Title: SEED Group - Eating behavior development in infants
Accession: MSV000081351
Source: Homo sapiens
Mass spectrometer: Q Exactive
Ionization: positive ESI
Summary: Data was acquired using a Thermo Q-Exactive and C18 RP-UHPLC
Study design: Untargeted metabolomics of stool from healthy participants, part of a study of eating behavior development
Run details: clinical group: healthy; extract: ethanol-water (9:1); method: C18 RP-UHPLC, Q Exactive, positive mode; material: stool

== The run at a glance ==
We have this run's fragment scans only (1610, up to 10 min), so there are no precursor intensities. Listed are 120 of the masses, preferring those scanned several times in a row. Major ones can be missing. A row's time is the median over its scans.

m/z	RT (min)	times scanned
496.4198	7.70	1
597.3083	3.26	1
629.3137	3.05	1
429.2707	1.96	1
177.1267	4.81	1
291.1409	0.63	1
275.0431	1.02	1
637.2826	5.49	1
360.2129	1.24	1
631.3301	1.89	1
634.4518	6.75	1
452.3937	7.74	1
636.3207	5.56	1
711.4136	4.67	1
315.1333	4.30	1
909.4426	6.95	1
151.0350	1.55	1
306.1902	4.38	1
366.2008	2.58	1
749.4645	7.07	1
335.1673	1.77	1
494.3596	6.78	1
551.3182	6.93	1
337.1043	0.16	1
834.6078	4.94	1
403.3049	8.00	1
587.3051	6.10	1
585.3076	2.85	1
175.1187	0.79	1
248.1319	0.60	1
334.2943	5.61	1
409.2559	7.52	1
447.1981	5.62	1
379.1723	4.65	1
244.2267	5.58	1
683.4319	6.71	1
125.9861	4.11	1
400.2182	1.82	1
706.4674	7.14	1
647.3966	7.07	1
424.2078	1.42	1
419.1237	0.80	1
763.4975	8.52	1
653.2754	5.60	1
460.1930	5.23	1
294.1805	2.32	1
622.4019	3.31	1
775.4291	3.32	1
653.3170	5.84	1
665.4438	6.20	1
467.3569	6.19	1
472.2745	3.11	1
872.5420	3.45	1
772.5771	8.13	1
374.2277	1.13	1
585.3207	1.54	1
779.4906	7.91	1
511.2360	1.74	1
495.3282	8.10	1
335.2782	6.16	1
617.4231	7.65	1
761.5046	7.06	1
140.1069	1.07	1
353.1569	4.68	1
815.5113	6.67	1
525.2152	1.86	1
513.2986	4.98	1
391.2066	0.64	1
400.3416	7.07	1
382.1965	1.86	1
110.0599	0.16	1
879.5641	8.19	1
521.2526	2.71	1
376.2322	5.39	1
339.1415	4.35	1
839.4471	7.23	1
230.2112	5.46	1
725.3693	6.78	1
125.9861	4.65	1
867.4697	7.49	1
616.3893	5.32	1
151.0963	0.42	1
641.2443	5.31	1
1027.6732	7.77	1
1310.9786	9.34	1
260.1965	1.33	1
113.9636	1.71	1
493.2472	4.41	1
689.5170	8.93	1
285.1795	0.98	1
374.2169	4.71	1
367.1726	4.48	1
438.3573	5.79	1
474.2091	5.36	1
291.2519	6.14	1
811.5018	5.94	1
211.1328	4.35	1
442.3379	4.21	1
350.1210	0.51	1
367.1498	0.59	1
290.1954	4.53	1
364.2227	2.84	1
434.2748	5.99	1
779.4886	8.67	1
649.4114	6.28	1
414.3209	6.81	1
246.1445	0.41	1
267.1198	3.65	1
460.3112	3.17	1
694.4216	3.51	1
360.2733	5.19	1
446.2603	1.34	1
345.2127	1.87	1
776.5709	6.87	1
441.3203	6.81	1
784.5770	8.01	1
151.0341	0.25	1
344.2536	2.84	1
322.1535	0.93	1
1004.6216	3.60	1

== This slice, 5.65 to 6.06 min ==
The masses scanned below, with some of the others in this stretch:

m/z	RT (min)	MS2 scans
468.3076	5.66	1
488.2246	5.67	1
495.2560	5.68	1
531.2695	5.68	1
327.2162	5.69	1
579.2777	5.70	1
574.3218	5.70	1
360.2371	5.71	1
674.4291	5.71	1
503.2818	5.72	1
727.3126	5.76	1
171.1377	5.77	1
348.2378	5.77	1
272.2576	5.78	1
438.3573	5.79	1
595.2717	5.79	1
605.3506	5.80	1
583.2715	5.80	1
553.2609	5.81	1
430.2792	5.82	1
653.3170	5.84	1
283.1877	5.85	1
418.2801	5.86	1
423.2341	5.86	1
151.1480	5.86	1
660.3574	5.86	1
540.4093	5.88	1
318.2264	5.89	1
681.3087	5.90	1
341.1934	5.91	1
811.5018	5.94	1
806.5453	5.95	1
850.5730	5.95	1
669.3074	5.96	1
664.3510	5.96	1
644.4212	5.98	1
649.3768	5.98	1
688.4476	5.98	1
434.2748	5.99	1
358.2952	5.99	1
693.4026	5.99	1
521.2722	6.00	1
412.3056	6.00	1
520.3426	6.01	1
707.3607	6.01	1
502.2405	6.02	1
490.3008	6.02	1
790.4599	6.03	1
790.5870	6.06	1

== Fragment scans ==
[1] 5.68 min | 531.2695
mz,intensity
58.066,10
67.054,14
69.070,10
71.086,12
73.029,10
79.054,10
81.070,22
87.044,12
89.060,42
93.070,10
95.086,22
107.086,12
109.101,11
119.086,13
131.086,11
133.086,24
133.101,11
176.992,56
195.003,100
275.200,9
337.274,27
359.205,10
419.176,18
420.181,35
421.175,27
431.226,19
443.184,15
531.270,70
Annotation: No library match. Formula: undetermined. Small ions: 131.086 C10H11+, 119.086 C9H11+, 109.101 C8H13+, 107.086 C8H11+, 95.086 C7H11+, 93.070 C7H9+, 89.060 C4H9O2+, 87.044 C4H7O2+, 81.070 C6H9+, 79.054 C6H7+, 73.029 C3H5O2+, 71.086 C5H11+, 69.070 C5H9+, 67.054 C5H7+, 58.066 C3H8N+.

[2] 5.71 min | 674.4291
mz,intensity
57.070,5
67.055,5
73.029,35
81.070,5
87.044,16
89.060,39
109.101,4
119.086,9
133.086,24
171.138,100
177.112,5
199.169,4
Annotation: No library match. Ranked ion formulas (unconfirmed): C35H64NO9S+, score 0.74. Under C35H64NO9S+: fragment formulas: 199.169 C12H23O2+, 171.138 C10H19O2+, 119.086 C9H11+, 109.101 C8H13+, 87.044 C4H7O2+, 81.070 C6H9+, 73.029 C3H5O2+, 67.055 C5H7+, 57.070 C4H9+.

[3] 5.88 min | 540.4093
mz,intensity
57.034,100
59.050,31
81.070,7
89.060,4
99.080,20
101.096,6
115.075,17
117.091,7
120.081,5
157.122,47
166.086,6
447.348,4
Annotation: Likely formula C27H54O9 ([M+NH4]+, ion C27H58NO9+). (p = 0.88). Likely class: Organooxygen compounds.
Assigned peaks: 57.034: C3H5O+; 59.050: C3H7O+; 81.070: C6H9+; 89.060: C4H9O2+; 99.080: C6H11O+; 101.096: C6H13O+; 115.075: C6H11O2+; 117.091: C6H13O2+; 157.122: C9H17O2+; 166.086: C9H12NO2+
Candidates for C27H54O9 [M+NH4]+, with the chance of each: C=CCOCC(C)OCC(C)OCC(C)OCC(C)OCC(C)OCC(C)OCC(C)OCC(C)O (in silico): 19%; C=CCOC(C)COC(C)COC(C)COC(C)COC(C)COC(C)COC(C)COC(C)CO (in silico): 3%; none of these: 78%

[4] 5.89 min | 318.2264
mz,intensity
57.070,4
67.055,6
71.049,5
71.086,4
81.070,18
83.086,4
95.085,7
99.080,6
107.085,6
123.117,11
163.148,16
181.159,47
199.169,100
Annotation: Likely formula C16H28O5 ([M+NH4]+, ion C16H32NO5+). This scan alone may not settle the call. (p = 0.85).
Assigned peaks: 57.070: C4H9+; 67.055: C5H7+; 71.049: C4H7O+; 71.086: C5H11+; 81.070: C6H9+; 83.086: C6H11+; 95.085: C7H11+; 99.080: C6H11O+; 107.085: C8H11+; 123.117: C9H15+; 163.148: C12H19+; 181.159: C12H21O+; 199.169: C12H23O2+

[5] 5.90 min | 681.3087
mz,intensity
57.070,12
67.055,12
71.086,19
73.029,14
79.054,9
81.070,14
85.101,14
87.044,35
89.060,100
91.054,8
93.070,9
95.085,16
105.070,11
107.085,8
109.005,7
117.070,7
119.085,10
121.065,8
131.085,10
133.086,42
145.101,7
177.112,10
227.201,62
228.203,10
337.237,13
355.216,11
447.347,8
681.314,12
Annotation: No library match. Ranked ion formulas (unconfirmed): C34H49O14+, score 0.18; C32H50NaO14+, score 0.14. Small ions: 145.101 C11H13+, 131.085 C10H11+, 121.065 C8H9O+, 119.085 C9H11+, 117.070 C9H9+, 107.085 C8H11+, 105.070 C8H9+, 95.085 C7H11+, 93.070 C7H9+, 91.054 C7H7+, 89.060 C4H9O2+, 87.044 C4H7O2+, 85.101 C6H13+, 81.070 C6H9+, 79.054 C6H7+, 73.029 C3H5O2+, 71.086 C5H11+, 67.055 C5H7+, 57.070 C4H9+.

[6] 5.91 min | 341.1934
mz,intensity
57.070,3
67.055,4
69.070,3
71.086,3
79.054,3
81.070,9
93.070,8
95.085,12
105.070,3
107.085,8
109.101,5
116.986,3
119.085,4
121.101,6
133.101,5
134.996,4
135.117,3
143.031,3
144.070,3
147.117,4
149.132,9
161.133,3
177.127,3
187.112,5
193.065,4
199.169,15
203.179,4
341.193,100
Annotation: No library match. Ranked ion formulas (unconfirmed): C16H30NaO6+, score 0.10. Small ions: 161.133 C12H17+, 149.132 C11H17+, 147.117 C11H15+, 135.117 C10H15+, 121.101 C9H13+, 119.085 C9H11+, 109.101 C8H13+, 107.085 C8H11+, 105.070 C8H9+, 95.085 C7H11+, 93.070 C7H9+, 81.070 C6H9+, 79.054 C6H7+, 71.086 C5H11+, 69.070 C5H9+, 67.055 C5H7+, 57.070 C4H9+.

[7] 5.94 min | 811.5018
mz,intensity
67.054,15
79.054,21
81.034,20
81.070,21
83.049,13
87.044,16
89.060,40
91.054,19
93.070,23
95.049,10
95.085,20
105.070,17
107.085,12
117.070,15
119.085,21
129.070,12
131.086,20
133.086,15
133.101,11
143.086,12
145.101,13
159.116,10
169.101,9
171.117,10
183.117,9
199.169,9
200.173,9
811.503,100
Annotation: Tentatively CCCCCCCCCC(=O)OCCOCCOCCOCCOCCOCCOCCOCCOCCOCCOCCOCCOCCOCCO (C38H76O16, [M+Na]+). (p = 0.68). Likely class: Fatty Acyls. This ion alone may not settle the call.
Assigned peaks: 67.054: C5H7+; 79.054: C6H7+; 81.034: C5H5O+; 81.070: C6H9+; 83.049: C5H7O+; 87.044: C4H7O2+; 89.060: C4H9O2+; 91.054: C7H7+; 93.070: C7H9+; 95.049: C6H7O+; 95.085: C7H11+; 105.070: C8H9+; 107.085: C8H11+; 117.070: C9H9+; 119.085: C9H11+; 129.070: C10H9+; 131.086: C10H11+; 143.086: C11H11+; 145.101: C11H13+; 159.116: C12H15+; 169.101: C13H13+; 171.117: C13H15+; 183.117: C14H15+; 199.169: C12H23O2+; 811.503: precursor

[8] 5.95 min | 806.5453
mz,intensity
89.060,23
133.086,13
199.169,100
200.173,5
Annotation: Appears at about the same time as scan 7, and the two masses fit one molecule, C38H76O16, as [M+Na]+ there and [M+NH4]+ here. [M+NH4]+ of C38H76O16, probably CCCCCCCCCC(=O)OCCOCCOCCOCCOCCOCCOCCOCCOCCOCCOCCOCCOCCOCCO. (p = 0.73). Likely class: Fatty Acyls.
Assigned peaks: 89.060: C4H9O2+ from *CCOCCO; 199.169: C12H23O2+ from *CCOC(=O)CCCCCCCCC
Candidates for C38H76O16 [M+NH4]+, with the chance of each: CCCCCCCCCC(=O)OCCOCCOCCOCCOCCOCCOCCOCCOCCOCCOCCOCCOCCOCCO: 73%; none of these: 27%

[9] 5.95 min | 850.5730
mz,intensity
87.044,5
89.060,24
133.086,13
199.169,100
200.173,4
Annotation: Tentatively CCCCCCCCCC(=O)OCCOCCOCCOCCOCCOCCOCCOCCOCCOCCOCCOCCOCCOCCOCCO (C40H80O17, [M+NH4]+). (p = 0.68). Likely class: Fatty Acyls.
Assigned peaks: 87.044: C4H7O2+; 89.060: C4H9O2+; 199.169: C12H23O2+
Candidates for C40H80O17 [M+NH4]+, with the chance of each: CCCCCCCCCC(=O)OCCOCCOCCOCCOCCOCCOCCOCCOCCOCCOCCOCCOCCOCCOCCO: 68%; none of these: 32%

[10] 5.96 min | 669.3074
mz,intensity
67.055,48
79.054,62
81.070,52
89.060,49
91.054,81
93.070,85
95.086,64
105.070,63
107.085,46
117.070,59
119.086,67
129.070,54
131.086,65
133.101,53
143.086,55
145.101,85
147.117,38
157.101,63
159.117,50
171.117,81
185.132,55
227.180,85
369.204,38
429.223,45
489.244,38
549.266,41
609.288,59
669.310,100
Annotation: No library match. Ranked ion formulas (unconfirmed): C28H49N2O16+, score 0.39; C31H50NaO14+, score 0.10. Neutral losses: C2H4O2 to 609.288, C6H12O6 to 489.244. Small ions: 171.117 C13H15+, 159.117 C12H15+, 157.101 C12H13+, 147.117 C11H15+, 145.101 C11H13+, 143.086 C11H11+, 131.086 C10H11+, 129.070 C10H9+, 119.086 C9H11+, 117.070 C9H9+, 107.085 C8H11+, 105.070 C8H9+, 95.086 C7H11+, 93.070 C7H9+, 91.054 C7H7+, 89.060 C4H9O2+, 81.070 C6H9+, 79.054 C6H7+, 67.055 C5H7+.

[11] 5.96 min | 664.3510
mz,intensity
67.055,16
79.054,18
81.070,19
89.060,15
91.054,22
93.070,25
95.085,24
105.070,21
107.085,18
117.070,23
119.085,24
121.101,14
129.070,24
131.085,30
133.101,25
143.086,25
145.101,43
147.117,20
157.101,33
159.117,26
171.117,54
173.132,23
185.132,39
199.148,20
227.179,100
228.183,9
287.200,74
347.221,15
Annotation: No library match. Ranked ion formulas (unconfirmed): C31H54NO14+, score 0.28. Small ions: 173.132 C13H17+, 171.117 C13H15+, 159.117 C12H15+, 157.101 C12H13+, 147.117 C11H15+, 145.101 C11H13+, 143.086 C11H11+, 131.085 C10H11+, 129.070 C10H9+, 121.101 C9H13+, 119.085 C9H11+, 117.070 C9H9+, 107.085 C8H11+, 105.070 C8H9+, 95.085 C7H11+, 93.070 C7H9+, 91.054 C7H7+, 89.060 C4H9O2+, 81.070 C6H9+, 79.054 C6H7+, 67.055 C5H7+.

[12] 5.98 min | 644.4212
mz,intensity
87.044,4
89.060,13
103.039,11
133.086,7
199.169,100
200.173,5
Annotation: [M+NH4]+ of C30H58O13, probably CCCCCCCCCC(=O)OCCOCCOCCOCCOCCOCCOCCOCCOCCOCC(=O)O. (p = 0.79). Likely class: Carboxylic acids and derivatives.
Assigned peaks: 87.044: C4H7O2+; 89.060: C4H9O2+; 103.039: C4H7O3+ from *CCOCC(=O)O; 199.169: C12H23O2+ from *CCOC(=O)CCCCCCCCC
Candidates for C30H58O13 [M+NH4]+, with the chance of each: CCCCCCCCCC(=O)OCCOCCOCCOCCOCCOCCOCCOCCOCCOCC(=O)O: 79%; none of these: 21%

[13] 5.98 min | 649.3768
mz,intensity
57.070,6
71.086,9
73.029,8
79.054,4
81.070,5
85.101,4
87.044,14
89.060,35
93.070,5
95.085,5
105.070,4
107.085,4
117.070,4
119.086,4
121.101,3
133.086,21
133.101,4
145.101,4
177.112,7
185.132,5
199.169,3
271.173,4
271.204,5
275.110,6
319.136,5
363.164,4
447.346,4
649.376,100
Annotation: Appears at about the same time as scan 12, and the two masses fit one molecule, C30H58O13, as [M+NH4]+ there and [M+Na]+ here. Tentatively CCCCCCCCCC(=O)OCCOCCOCCOCCOCCOCCOCCOCCOCCOCC(=O)O (C30H58O13, [M+Na]+). This scan alone may not settle the call. (p = 0.61).
Assigned peaks: 57.070: C4H9+; 71.086: C5H11+; 73.029: C3H5O2+; 79.054: C6H7+; 81.070: C6H9+; 85.101: C6H13+; 87.044: C4H7O2+; 89.060: C4H9O2+; 93.070: C7H9+; 95.085: C7H11+; 105.070: C8H9+; 107.085: C8H11+; 117.070: C9H9+; 119.086: C9H11+; 121.101: C9H13+; 145.101: C11H13+; 177.112: C8H17O4+; 185.132: C14H17+; 199.169: C12H23O2+; 275.110: C10H20NaO7+; 319.136: C12H24NaO8+; 363.164: C16H27O9+; 447.346: C28H47O4+; 649.376: precursor
Candidates for C30H58O13 [M+Na]+, with the chance of each: CCCCCCCCCC(=O)OCCOCCOCCOCCOCCOCCOCCOCCOCCOCC(=O)O: 61%; none of these: 39%

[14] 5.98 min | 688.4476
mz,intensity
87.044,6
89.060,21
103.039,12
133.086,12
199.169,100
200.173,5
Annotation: Tentatively CCCCCCCCCC(=O)OCCOCCOCCOCCOCCOCCOCCOCCOCCOCCOCC(=O)O (C32H62O14, [M+NH4]+). (p = 0.50). Likely class: Carboxylic acids and derivatives.
Assigned peaks: 87.044: C4H7O2+; 89.060: C4H9O2+; 103.039: C4H7O3+; 199.169: C12H23O2+
Candidates for C32H62O14 [M+NH4]+, with the chance of each: CCCCCCCCCC(=O)OCCOCCOCCOCCOCCOCCOCCOCCOCCOCCOCC(=O)O: 50%; CCCCCCCCCC(=O)OCCOC(=O)COCCOCCOCCOCCOCCOCCOCCOCCOCCO (in silico): 5%; none of these: 45%

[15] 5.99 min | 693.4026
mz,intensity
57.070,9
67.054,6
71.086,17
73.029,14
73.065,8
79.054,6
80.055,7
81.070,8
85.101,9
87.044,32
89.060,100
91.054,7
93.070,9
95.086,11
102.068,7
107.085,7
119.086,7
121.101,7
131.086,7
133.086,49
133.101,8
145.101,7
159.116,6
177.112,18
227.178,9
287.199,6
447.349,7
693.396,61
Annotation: Appears at about the same time as scan 14, and together they fit one molecule, C32H62O14, as [M+NH4]+ there and [M+Na]+ here. Without that clue: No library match. Ranked ion formulas (unconfirmed): C34H61O14+, score 0.11. Small ions: 145.101 C11H13+, 131.086 C10H11+, 121.101 C9H13+, 119.086 C9H11+, 107.085 C8H11+, 95.086 C7H11+, 93.070 C7H9+, 91.054 C7H7+, 89.060 C4H9O2+, 87.044 C4H7O2+, 85.101 C6H13+, 81.070 C6H9+, 79.054 C6H7+, 73.065 C4H9O+, 73.029 C3H5O2+, 71.086 C5H11+, 67.054 C5H7+, 57.070 C4H9+.

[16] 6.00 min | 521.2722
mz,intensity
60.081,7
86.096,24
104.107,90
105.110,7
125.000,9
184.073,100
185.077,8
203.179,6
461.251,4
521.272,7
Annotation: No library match. Formula: undetermined. Small ions: 104.107 C5H14NO+, 86.096 C5H12N+, 60.081 C3H10N+.

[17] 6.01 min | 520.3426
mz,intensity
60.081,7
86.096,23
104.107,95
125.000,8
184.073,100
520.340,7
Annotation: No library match. Formula: undetermined. Small ions: 104.107 C5H14NO+, 86.096 C5H12N+, 60.081 C3H10N+.

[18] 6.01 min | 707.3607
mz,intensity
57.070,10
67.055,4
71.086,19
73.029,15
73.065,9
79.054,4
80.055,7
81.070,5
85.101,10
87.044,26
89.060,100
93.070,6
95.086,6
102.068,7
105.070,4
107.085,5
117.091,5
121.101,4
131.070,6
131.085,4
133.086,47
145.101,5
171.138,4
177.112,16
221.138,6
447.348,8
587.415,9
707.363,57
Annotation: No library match. Ranked ion formulas (unconfirmed): C30H60O16P+, score 0.22; C37H55O13+, score 0.11; C35H56NaO13+, score 0.09. Small ions: 145.101 C11H13+, 131.070 C6H11O3+, 117.091 C6H13O2+, 107.085 C8H11+, 95.086 C7H11+, 93.070 C7H9+, 89.060 C4H9O2+, 87.044 C4H7O2+, 85.101 C6H13+, 81.070 C6H9+, 73.065 C4H9O+, 73.029 C3H5O2+, 71.086 C5H11+, 57.070 C4H9+.

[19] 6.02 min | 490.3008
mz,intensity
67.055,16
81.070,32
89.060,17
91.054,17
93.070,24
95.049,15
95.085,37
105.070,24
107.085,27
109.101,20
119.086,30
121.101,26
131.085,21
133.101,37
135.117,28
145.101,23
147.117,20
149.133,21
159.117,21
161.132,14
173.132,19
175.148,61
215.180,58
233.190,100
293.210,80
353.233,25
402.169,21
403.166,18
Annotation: Likely formula C24H40O9 ([M+NH4]+, ion C24H44NO9+). (p = 0.86).
Assigned peaks: 67.055: C5H7+; 81.070: C6H9+; 89.060: C4H9O2+; 91.054: C7H7+; 93.070: C7H9+; 95.049: C6H7O+; 95.085: C7H11+; 105.070: C8H9+; 107.085: C8H11+; 109.101: C8H13+; 119.086: C9H11+; 121.101: C9H13+; 131.085: C10H11+; 135.117: C10H15+; 145.101: C11H13+; 147.117: C11H15+; 149.133: C11H17+; 159.117: C12H15+; 161.132: C12H17+; 173.132: C13H17+; 175.148: C13H19+; 215.180: C16H23+; 233.190: C16H25O+; 293.210: C18H29O3+; 353.233: C20H33O5+

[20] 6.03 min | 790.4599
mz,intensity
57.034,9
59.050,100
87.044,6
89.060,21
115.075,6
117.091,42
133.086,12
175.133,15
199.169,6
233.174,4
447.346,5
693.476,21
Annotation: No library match. Formula: undetermined. Small ions: 117.091 C6H13O2+, 115.075 C6H11O2+, 89.060 C4H9O2+, 87.044 C4H7O2+, 59.050 C3H7O+, 57.034 C3H5O+.

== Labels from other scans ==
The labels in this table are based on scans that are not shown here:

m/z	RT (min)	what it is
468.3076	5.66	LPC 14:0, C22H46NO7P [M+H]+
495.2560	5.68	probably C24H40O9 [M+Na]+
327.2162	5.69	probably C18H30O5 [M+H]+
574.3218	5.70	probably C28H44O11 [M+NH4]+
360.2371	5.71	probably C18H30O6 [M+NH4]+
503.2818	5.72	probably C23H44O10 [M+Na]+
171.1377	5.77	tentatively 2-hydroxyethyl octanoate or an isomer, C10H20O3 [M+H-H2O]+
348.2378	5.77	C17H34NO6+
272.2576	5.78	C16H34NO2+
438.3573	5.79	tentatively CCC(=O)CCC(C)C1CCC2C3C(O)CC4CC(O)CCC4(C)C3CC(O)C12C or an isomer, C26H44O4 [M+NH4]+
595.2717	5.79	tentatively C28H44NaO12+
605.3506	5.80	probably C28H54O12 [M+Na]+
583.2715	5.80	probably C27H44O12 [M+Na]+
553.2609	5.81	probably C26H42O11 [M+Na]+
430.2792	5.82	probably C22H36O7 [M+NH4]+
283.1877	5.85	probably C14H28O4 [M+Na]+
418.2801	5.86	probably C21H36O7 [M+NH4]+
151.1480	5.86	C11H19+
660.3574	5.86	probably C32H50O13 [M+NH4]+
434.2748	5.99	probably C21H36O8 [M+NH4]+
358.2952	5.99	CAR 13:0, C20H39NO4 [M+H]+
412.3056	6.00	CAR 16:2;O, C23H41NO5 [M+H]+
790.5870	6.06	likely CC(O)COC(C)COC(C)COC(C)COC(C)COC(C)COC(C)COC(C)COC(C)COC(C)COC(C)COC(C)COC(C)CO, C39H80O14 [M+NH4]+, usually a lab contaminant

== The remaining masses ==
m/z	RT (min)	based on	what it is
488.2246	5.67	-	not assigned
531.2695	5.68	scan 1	not assigned
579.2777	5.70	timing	probably [M+Na]+ of the molecule that gives 574.3218 (C28H44O11)
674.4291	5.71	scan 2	not assigned
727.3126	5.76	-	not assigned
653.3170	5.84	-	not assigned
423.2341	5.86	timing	probably [M+Na]+ of the molecule that gives 418.2801 (C21H36O7)
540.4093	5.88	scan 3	probably C27H54O9 [M+NH4]+
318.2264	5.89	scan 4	probably C16H28O5 [M+NH4]+
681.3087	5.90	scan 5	not assigned
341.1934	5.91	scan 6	not assigned
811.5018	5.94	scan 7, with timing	probably [M+Na]+ of the molecule that gives 806.5453 (C38H76O16), usually a lab contaminant
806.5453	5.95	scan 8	likely CCCCCCCCCC(=O)OCCOCCOCCOCCOCCOCCOCCOCCOCCOCCOCCOCCOCCOCCO, C38H76O16 [M+NH4]+, usually a lab contaminant
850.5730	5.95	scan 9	tentatively CCCCCCCCCC(=O)OCCOCCOCCOCCOCCOCCOCCOCCOCCOCCOCCOCCOCCOCCOCCO, C40H80O17 [M+NH4]+, usually a lab contaminant
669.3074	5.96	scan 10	not assigned
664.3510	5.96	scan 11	not assigned
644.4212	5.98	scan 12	likely CCCCCCCCCC(=O)OCCOCCOCCOCCOCCOCCOCCOCCOCCOCC(=O)O, C30H58O13 [M+NH4]+, usually a lab contaminant
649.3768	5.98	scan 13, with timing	probably [M+Na]+ of the molecule that gives 644.4212 (C30H58O13), usually a lab contaminant
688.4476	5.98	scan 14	tentatively CCCCCCCCCC(=O)OCCOCCOCCOCCOCCOCCOCCOCCOCCOCCOCC(=O)O, C32H62O14 [M+NH4]+, usually a lab contaminant
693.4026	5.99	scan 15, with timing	probably [M+Na]+ of the molecule that gives 688.4476 (C32H62O14), usually a lab contaminant
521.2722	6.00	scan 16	not assigned
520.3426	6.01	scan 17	not assigned
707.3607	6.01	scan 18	not assigned
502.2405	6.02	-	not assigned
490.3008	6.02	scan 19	probably C24H40O9 [M+NH4]+
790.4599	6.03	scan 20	not assigned

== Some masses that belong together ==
- At 5.70 min, 2 masses probably come from one molecule, C28H44O11: 574.3218 [M+NH4]+ and 579.2777 [M+Na]+.
- At 5.86 min, 2 masses probably come from one molecule, C21H36O7: 418.2801 [M+NH4]+ and 423.2341 [M+Na]+.
- At 5.95 min, 2 masses probably come from one molecule, likely CCCCCCCCCC(=O)OCCOCCOCCOCCOCCOCCOCCOCCOCCOCCOCCOCCOCCOCCO (C38H76O16), usually a lab contaminant: 806.5453 [M+NH4]+ and 811.5018 [M+Na]+.
- At 5.98 min, 2 masses probably come from one molecule, likely CCCCCCCCCC(=O)OCCOCCOCCOCCOCCOCCOCCOCCOCCOCC(=O)O (C30H58O13), usually a lab contaminant: 644.4212 [M+NH4]+ and 649.3768 [M+Na]+.
- At 5.98 min, 2 masses probably come from one molecule, tentatively CCCCCCCCCC(=O)OCCOCCOCCOCCOCCOCCOCCOCCOCCOCCOCC(=O)O (C32H62O14), usually a lab contaminant: 688.4476 [M+NH4]+ and 693.4026 [M+Na]+.